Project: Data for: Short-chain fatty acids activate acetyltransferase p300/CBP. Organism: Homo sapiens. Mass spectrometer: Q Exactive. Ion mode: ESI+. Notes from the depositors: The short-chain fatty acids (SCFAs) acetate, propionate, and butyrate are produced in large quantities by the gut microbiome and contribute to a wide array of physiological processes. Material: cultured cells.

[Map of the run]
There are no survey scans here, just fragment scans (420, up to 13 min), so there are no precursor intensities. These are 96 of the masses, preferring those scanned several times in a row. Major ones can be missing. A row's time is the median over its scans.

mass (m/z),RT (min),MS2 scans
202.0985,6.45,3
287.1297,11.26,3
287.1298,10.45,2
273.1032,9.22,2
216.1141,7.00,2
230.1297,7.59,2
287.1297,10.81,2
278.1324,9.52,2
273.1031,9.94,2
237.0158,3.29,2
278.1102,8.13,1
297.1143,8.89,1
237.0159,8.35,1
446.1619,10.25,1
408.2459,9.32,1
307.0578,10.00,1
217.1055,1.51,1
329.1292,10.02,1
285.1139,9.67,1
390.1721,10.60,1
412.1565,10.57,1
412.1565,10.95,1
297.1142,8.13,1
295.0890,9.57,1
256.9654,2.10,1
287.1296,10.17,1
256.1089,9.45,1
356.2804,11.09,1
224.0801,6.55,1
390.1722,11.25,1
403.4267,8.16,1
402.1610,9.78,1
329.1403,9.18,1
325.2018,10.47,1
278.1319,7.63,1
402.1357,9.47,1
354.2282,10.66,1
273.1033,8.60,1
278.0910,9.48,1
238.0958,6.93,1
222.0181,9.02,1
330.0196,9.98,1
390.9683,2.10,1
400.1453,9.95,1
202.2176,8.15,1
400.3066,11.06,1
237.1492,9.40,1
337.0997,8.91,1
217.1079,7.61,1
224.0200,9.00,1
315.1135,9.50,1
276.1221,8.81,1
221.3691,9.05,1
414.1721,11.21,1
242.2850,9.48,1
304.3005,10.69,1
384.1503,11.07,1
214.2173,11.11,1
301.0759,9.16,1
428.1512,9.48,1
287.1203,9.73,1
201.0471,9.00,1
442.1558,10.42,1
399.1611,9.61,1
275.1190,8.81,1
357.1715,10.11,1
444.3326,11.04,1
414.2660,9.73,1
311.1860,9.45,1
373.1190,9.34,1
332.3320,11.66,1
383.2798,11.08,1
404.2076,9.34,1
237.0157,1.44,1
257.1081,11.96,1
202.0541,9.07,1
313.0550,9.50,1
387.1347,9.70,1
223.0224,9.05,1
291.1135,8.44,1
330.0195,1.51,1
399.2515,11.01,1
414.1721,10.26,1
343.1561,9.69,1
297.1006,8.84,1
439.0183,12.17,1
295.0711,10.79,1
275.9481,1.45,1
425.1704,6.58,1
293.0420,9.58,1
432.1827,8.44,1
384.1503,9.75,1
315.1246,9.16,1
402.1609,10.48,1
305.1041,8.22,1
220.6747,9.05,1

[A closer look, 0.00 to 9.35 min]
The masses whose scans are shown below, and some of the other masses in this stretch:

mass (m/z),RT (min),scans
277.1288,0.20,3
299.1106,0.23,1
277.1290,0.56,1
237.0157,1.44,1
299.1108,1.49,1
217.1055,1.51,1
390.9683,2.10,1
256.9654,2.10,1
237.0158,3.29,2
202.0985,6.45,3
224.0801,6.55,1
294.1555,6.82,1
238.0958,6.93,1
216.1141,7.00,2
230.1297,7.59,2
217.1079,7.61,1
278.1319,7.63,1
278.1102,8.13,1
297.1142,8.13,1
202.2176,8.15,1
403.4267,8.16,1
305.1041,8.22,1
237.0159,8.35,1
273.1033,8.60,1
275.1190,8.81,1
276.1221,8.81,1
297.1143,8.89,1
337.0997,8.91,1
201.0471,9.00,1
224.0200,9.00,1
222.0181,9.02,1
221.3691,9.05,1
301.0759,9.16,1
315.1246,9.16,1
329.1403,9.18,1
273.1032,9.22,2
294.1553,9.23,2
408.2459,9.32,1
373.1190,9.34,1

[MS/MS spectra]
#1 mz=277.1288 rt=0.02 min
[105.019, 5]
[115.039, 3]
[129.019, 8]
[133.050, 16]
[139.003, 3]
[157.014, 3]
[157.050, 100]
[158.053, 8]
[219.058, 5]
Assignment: Triethyl citrate, C12H20O7, [M+H]+, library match (level 2). SMILES CCOC(=O)CC(O)(CC(=O)OCC)C(=O)OCC Regioisomers cannot be ruled out by MS2. (Organic acids and derivatives > Carboxylic acids and derivatives).
Annotated peaks: m/z 105.019 C3H5O4+ | m/z 115.039 C5H7O3+ | m/z 129.019 C5H5O4+ | m/z 133.050 C5H9O4+

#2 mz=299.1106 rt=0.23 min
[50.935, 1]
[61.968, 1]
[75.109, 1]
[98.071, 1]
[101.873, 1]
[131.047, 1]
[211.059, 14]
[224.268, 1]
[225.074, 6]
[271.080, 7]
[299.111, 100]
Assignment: Best structure, with high confidence: Triethyl citrate, CCOC(=O)CC(O)(CC(=O)OCC)C(=O)OCC (C12H20O7, [M+Na]+). Likely class: Carboxylic acids and derivatives.
Annotated peaks: m/z 131.047 C7H8NaO+ | m/z 211.059 C8H12NaO5+ | m/z 225.074 C9H14NaO5+ | m/z 271.080 C10H16NaO7+ | m/z 299.111 C12H20NaO7+ precursor
Ranked candidates for C12H20O7 [M+Na]+: 90% Triethyl citrate, CCOC(=O)CC(O)(CC(=O)OCC)C(=O)OCC | 10% none of these

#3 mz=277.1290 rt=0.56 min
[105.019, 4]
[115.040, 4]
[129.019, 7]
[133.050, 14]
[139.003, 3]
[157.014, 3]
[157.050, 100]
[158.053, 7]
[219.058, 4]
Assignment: Neutral formula C12H20O7 ([M+H]+); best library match Triethyl citrate, SMILES CCOC(=O)CC(O)(CC(=O)OCC)C(=O)OCC. No standard was run, so an isomer is possible. (Organic acids and derivatives > Carboxylic acids and derivatives).
Annotated peaks: m/z 105.019 C3H5O4+ | m/z 115.040 C5H7O3+ | m/z 129.019 C5H5O4+ | m/z 133.050 C5H9O4+

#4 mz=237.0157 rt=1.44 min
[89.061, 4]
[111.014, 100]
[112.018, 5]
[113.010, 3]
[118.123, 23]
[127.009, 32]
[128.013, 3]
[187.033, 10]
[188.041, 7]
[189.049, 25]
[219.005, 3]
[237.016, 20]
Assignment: Ion C10H9N2OS2+, likely [M+H]+ of C10H8N2OS2; structure open. Likely class: Pyridines and derivatives.
Annotated peaks: m/z 111.014 C5H5NS+• | m/z 127.009 C5H5NOS+• | m/z 187.033 C10H7N2S+ | m/z 189.049 C10H9N2S+ | m/z 237.016 C10H9N2OS2+ precursor
Ranked candidates for C10H8N2OS2 [M+H]+: 43% 2-pyridin-2-ylsulfinylsulfanylpyridine, [O-][S+](Sc1ccccn1)c1ccccn1 | 7% 1-oxido-2-(pyridin-2-yldisulfanyl)pyridin-1-ium, [O-][n+]1ccccc1SSc1ccccn1 | 4% 4-pyridin-4-ylsulfinylsulfanylpyridine, O=S(Sc1ccncc1)c1ccncc1 | 46% none of these

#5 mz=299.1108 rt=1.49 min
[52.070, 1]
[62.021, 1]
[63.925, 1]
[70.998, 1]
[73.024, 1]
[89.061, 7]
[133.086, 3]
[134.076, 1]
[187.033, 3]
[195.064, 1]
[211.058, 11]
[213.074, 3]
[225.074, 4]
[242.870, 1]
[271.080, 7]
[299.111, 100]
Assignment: Triethyl citrate, CCOC(=O)CC(O)(CC(=O)OCC)C(=O)OCC or a close isomer (C12H20O7, [M+Na]+). Likely class: Carboxylic acids and derivatives.
Annotated peaks: m/z 89.061 C4H9O2+ | m/z 133.086 C6H13O3+ | m/z 195.064 C8H12NaO4+ | m/z 211.058 C8H12NaO5+ | m/z 213.074 C8H14NaO5+ | m/z 225.074 C9H14NaO5+ | m/z 271.080 C10H16NaO7+ | m/z 299.111 C12H20NaO7+ precursor
Ranked candidates for C12H20O7 [M+Na]+: 47% Triethyl citrate, CCOC(=O)CC(O)(CC(=O)OCC)C(=O)OCC | 53% none of these

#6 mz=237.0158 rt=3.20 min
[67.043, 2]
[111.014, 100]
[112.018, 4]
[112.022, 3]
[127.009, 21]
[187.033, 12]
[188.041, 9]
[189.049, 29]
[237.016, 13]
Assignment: Ion C10H9N2OS2+, likely [M+H]+ of C10H8N2OS2; structure open. Likely class: Pyridines and derivatives.
Annotated peaks: m/z 111.014 C5H5NS+• | m/z 127.009 C5H5NOS+• | m/z 187.033 C10H7N2S+ | m/z 189.049 C10H9N2S+ | m/z 237.016 C10H9N2OS2+ precursor
Ranked candidates for C10H8N2OS2 [M+H]+: 43% 2-pyridin-2-ylsulfinylsulfanylpyridine, [O-][S+](Sc1ccccn1)c1ccccn1 | 7% 1-oxido-2-(pyridin-2-yldisulfanyl)pyridin-1-ium, [O-][n+]1ccccc1SSc1ccccn1 | 4% 4-pyridin-4-ylsulfinylsulfanylpyridine, O=S(Sc1ccncc1)c1ccncc1 | 46% none of these

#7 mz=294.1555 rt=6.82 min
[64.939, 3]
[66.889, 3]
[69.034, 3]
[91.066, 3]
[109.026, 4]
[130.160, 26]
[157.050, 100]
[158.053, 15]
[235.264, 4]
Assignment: The ion is C12H24NO7+. Likely class: Carboxylic acids and derivatives.

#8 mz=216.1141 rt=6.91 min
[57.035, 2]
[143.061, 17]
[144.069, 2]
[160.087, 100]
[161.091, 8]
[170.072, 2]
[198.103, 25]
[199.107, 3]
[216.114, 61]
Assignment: Ion C12H14N3O+, likely [M+H]+ of C12H13N3O; structure open. Likely class: Quinolines and derivatives.
Annotated peaks: m/z 143.061 C9H7N2+ | m/z 160.087 C9H10N3+ | m/z 198.103 C12H12N3+ | m/z 216.114 C12H14N3O+ precursor
Ranked candidates for C12H13N3O [M+H]+: 19% CCC(=O)NNc1ccc2ccccc2n1 (in silico) | 81% none of these

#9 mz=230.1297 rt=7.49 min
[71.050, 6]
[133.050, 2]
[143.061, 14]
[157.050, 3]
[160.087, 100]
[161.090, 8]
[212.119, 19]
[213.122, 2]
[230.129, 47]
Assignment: Ion C13H16N3O+, likely [M+H]+ of C13H15N3O; structure open.
Annotated peaks: m/z 71.050 C4H7O+ | m/z 143.061 C9H7N2+ | m/z 160.087 C9H10N3+ | m/z 212.119 C13H14N3+ | m/z 230.129 C13H16N3O+ precursor
Ranked candidates for C13H15N3O [M+H]+: 9% CCCC(=O)NNc1ccc2ccccc2n1 (in silico) | 4% CC(C)C(=O)NNc1ccc2ccccc2n1 (in silico) | 87% none of these

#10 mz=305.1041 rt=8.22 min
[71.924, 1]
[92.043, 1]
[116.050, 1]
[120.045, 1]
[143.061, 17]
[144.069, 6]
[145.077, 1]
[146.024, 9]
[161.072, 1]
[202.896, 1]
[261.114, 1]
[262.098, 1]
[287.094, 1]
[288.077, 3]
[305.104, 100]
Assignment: Ion C17H13N4O2+, likely [M+H]+ of C17H12N4O2; structure open. Likely class: Diazanaphthalenes.
Annotated peaks: m/z 143.061 C9H7N2+ | m/z 144.069 C9H8N2+• | m/z 145.077 C9H9N2+ | m/z 161.072 C9H9N2O+ | m/z 262.098 C16H12N3O+ | m/z 287.094 C17H11N4O+ | m/z 288.077 C17H10N3O2+ | m/z 305.104 C17H13N4O2+ precursor
Ranked candidates for C17H12N4O2 [M+H]+: 19% O=c1[nH]c2ccccc2c(=O)n1N=Cc1c[nH]c2ccccc12 | 14% O=c1[nH]c2ccccc2c(=O)n1Nc1ccc2ccccc2n1 (in silico) | 67% none of these

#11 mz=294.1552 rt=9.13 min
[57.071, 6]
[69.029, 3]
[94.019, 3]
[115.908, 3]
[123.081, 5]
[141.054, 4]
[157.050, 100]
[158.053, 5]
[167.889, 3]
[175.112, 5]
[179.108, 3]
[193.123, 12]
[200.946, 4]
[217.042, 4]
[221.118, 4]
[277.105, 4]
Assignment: [M+NH4]+ of C12H20O7, probably Triethyl citrate, CCOC(=O)CC(O)(CC(=O)OCC)C(=O)OCC. Likely class: Carboxylic acids and derivatives. This scan alone may not settle the call.
Annotated peaks: m/z 57.071 C4H9+ | m/z 123.081 C8H11O+
Ranked candidates for C12H20O7 [M+NH4]+: 83% Triethyl citrate, CCOC(=O)CC(O)(CC(=O)OCC)C(=O)OCC | 17% none of these

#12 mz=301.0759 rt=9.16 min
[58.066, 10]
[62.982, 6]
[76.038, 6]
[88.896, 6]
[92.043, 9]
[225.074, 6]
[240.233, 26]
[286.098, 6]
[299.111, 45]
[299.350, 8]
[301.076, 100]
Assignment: Ion formula probably C18H15NaOP+. Another ion of the same compound would help confirm this.

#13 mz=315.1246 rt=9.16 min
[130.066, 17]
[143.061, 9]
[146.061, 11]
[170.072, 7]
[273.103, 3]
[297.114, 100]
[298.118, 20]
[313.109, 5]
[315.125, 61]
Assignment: Ion C19H15N4O+, likely [M+H]+ of C19H14N4O; structure open.
Annotated peaks: m/z 130.066 C9H8N+ | m/z 143.061 C9H7N2+ | m/z 146.061 C9H8NO+ | m/z 170.072 C10H8N3+ | m/z 297.114 C19H13N4+ | m/z 315.125 C19H15N4O+ precursor
Ranked candidates for C19H14N4O [M+H]+: 16% O=C(NNc1ccc2ccccc2n1)c1ccc2ccccc2n1 (in silico) | 84% none of these

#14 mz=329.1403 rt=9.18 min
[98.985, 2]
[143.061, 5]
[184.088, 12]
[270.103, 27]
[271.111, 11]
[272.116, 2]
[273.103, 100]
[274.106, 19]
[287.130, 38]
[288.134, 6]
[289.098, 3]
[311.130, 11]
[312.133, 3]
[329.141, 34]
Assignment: Losses from the precursor: H2O to 311.130, C2H2O to 287.130. Candidate ion formulas, none certain: C12H21N6O3S+ 0.69; C20H17N4O+ 0.10; C17H23ClN2NaO+ 0.09. If right, neutral C12H20N6O3S, [M+H]+. If C12H21N6O3S+: fragments: 311.130 C12H19N6O2S+, 287.130 C10H19N6O2S+, 273.103 C10H17N4O3S+, 270.103 C10H16N5O2S+, 143.061 C9H7N2+.

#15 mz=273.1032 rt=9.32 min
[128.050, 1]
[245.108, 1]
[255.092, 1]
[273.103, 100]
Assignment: Ion C18H13N2O+, likely [M+H]+ of C18H12N2O; structure open.
Annotated peaks: m/z 128.050 C9H6N+ | m/z 245.108 C17H13N2+ | m/z 255.092 C18H11N2+ | m/z 273.103 C18H13N2O+ precursor
Ranked candidates for C18H12N2O [M+H]+: 21% 3-(quinolin-2-ylmethylidene)-1H-indol-2-one, O=C1Nc2ccccc2C1=Cc1ccc2ccccc2n1 | 4% 2-quinolin-2-ylquinolin-3-ol, Oc1cc2ccccc2nc1-c1ccc2ccccc2n1 | 75% none of these

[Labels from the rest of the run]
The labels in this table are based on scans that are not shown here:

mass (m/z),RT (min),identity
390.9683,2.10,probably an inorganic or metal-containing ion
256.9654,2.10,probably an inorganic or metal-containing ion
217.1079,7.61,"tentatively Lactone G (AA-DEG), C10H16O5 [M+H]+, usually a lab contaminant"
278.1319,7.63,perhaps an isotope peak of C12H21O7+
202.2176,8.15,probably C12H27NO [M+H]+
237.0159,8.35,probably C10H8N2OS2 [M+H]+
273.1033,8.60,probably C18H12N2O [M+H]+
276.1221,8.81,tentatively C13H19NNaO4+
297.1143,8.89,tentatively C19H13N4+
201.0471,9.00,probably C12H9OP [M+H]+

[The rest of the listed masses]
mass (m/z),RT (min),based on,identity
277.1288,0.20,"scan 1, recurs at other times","putatively Triethyl citrate, C12H20O7 [M+H]+, usually a lab contaminant (perhaps background, or a peak's tail)"
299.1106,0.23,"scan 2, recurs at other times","Triethyl citrate, C12H20O7 [M+Na]+, usually a lab contaminant (perhaps background, or a peak's tail)"
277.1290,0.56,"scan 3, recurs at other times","putatively Triethyl citrate, C12H20O7 [M+H]+, usually a lab contaminant (perhaps background, or a peak's tail)"
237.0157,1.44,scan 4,probably C10H8N2OS2 [M+H]+
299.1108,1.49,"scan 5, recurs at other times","Triethyl citrate or an isomer, C12H20O7 [M+Na]+, usually a lab contaminant (perhaps background, or a peak's tail)"
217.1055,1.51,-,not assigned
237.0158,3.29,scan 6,probably C10H8N2OS2 [M+H]+
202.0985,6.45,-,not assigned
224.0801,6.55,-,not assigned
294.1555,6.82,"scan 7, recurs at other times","C12H24NO7+ (perhaps background, or a peak's tail)"
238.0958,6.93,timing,probably [M+Na]+ of the molecule that gives 216.1141 (C12H13N3O)
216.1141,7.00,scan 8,probably C12H13N3O [M+H]+
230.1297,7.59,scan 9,probably C13H15N3O [M+H]+
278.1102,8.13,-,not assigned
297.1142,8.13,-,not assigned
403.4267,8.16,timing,probably [2M+H]+ of the molecule that gives 202.2176 (C12H27NO)
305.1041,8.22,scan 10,probably C17H12N4O2 [M+H]+
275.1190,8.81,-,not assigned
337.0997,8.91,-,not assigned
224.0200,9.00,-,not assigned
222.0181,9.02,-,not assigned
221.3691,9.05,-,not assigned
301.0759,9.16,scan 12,tentatively C18H15NaOP+
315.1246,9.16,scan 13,probably C19H14N4O [M+H]+
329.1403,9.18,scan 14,not assigned
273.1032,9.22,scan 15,probably C18H12N2O [M+H]+
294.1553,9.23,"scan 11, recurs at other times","likely Triethyl citrate, C12H20O7 [M+NH4]+, usually a lab contaminant (perhaps background, or a peak's tail)"
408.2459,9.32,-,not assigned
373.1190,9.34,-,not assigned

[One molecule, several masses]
- At 7.00 min, 2 masses probably come from one molecule, C12H13N3O: 216.1141 [M+H]+ and 238.0958 [M+Na]+.
- At 8.15 min, 2 masses probably come from one molecule, C12H27NO: 202.2176 [M+H]+ and 403.4267 [2M+H]+.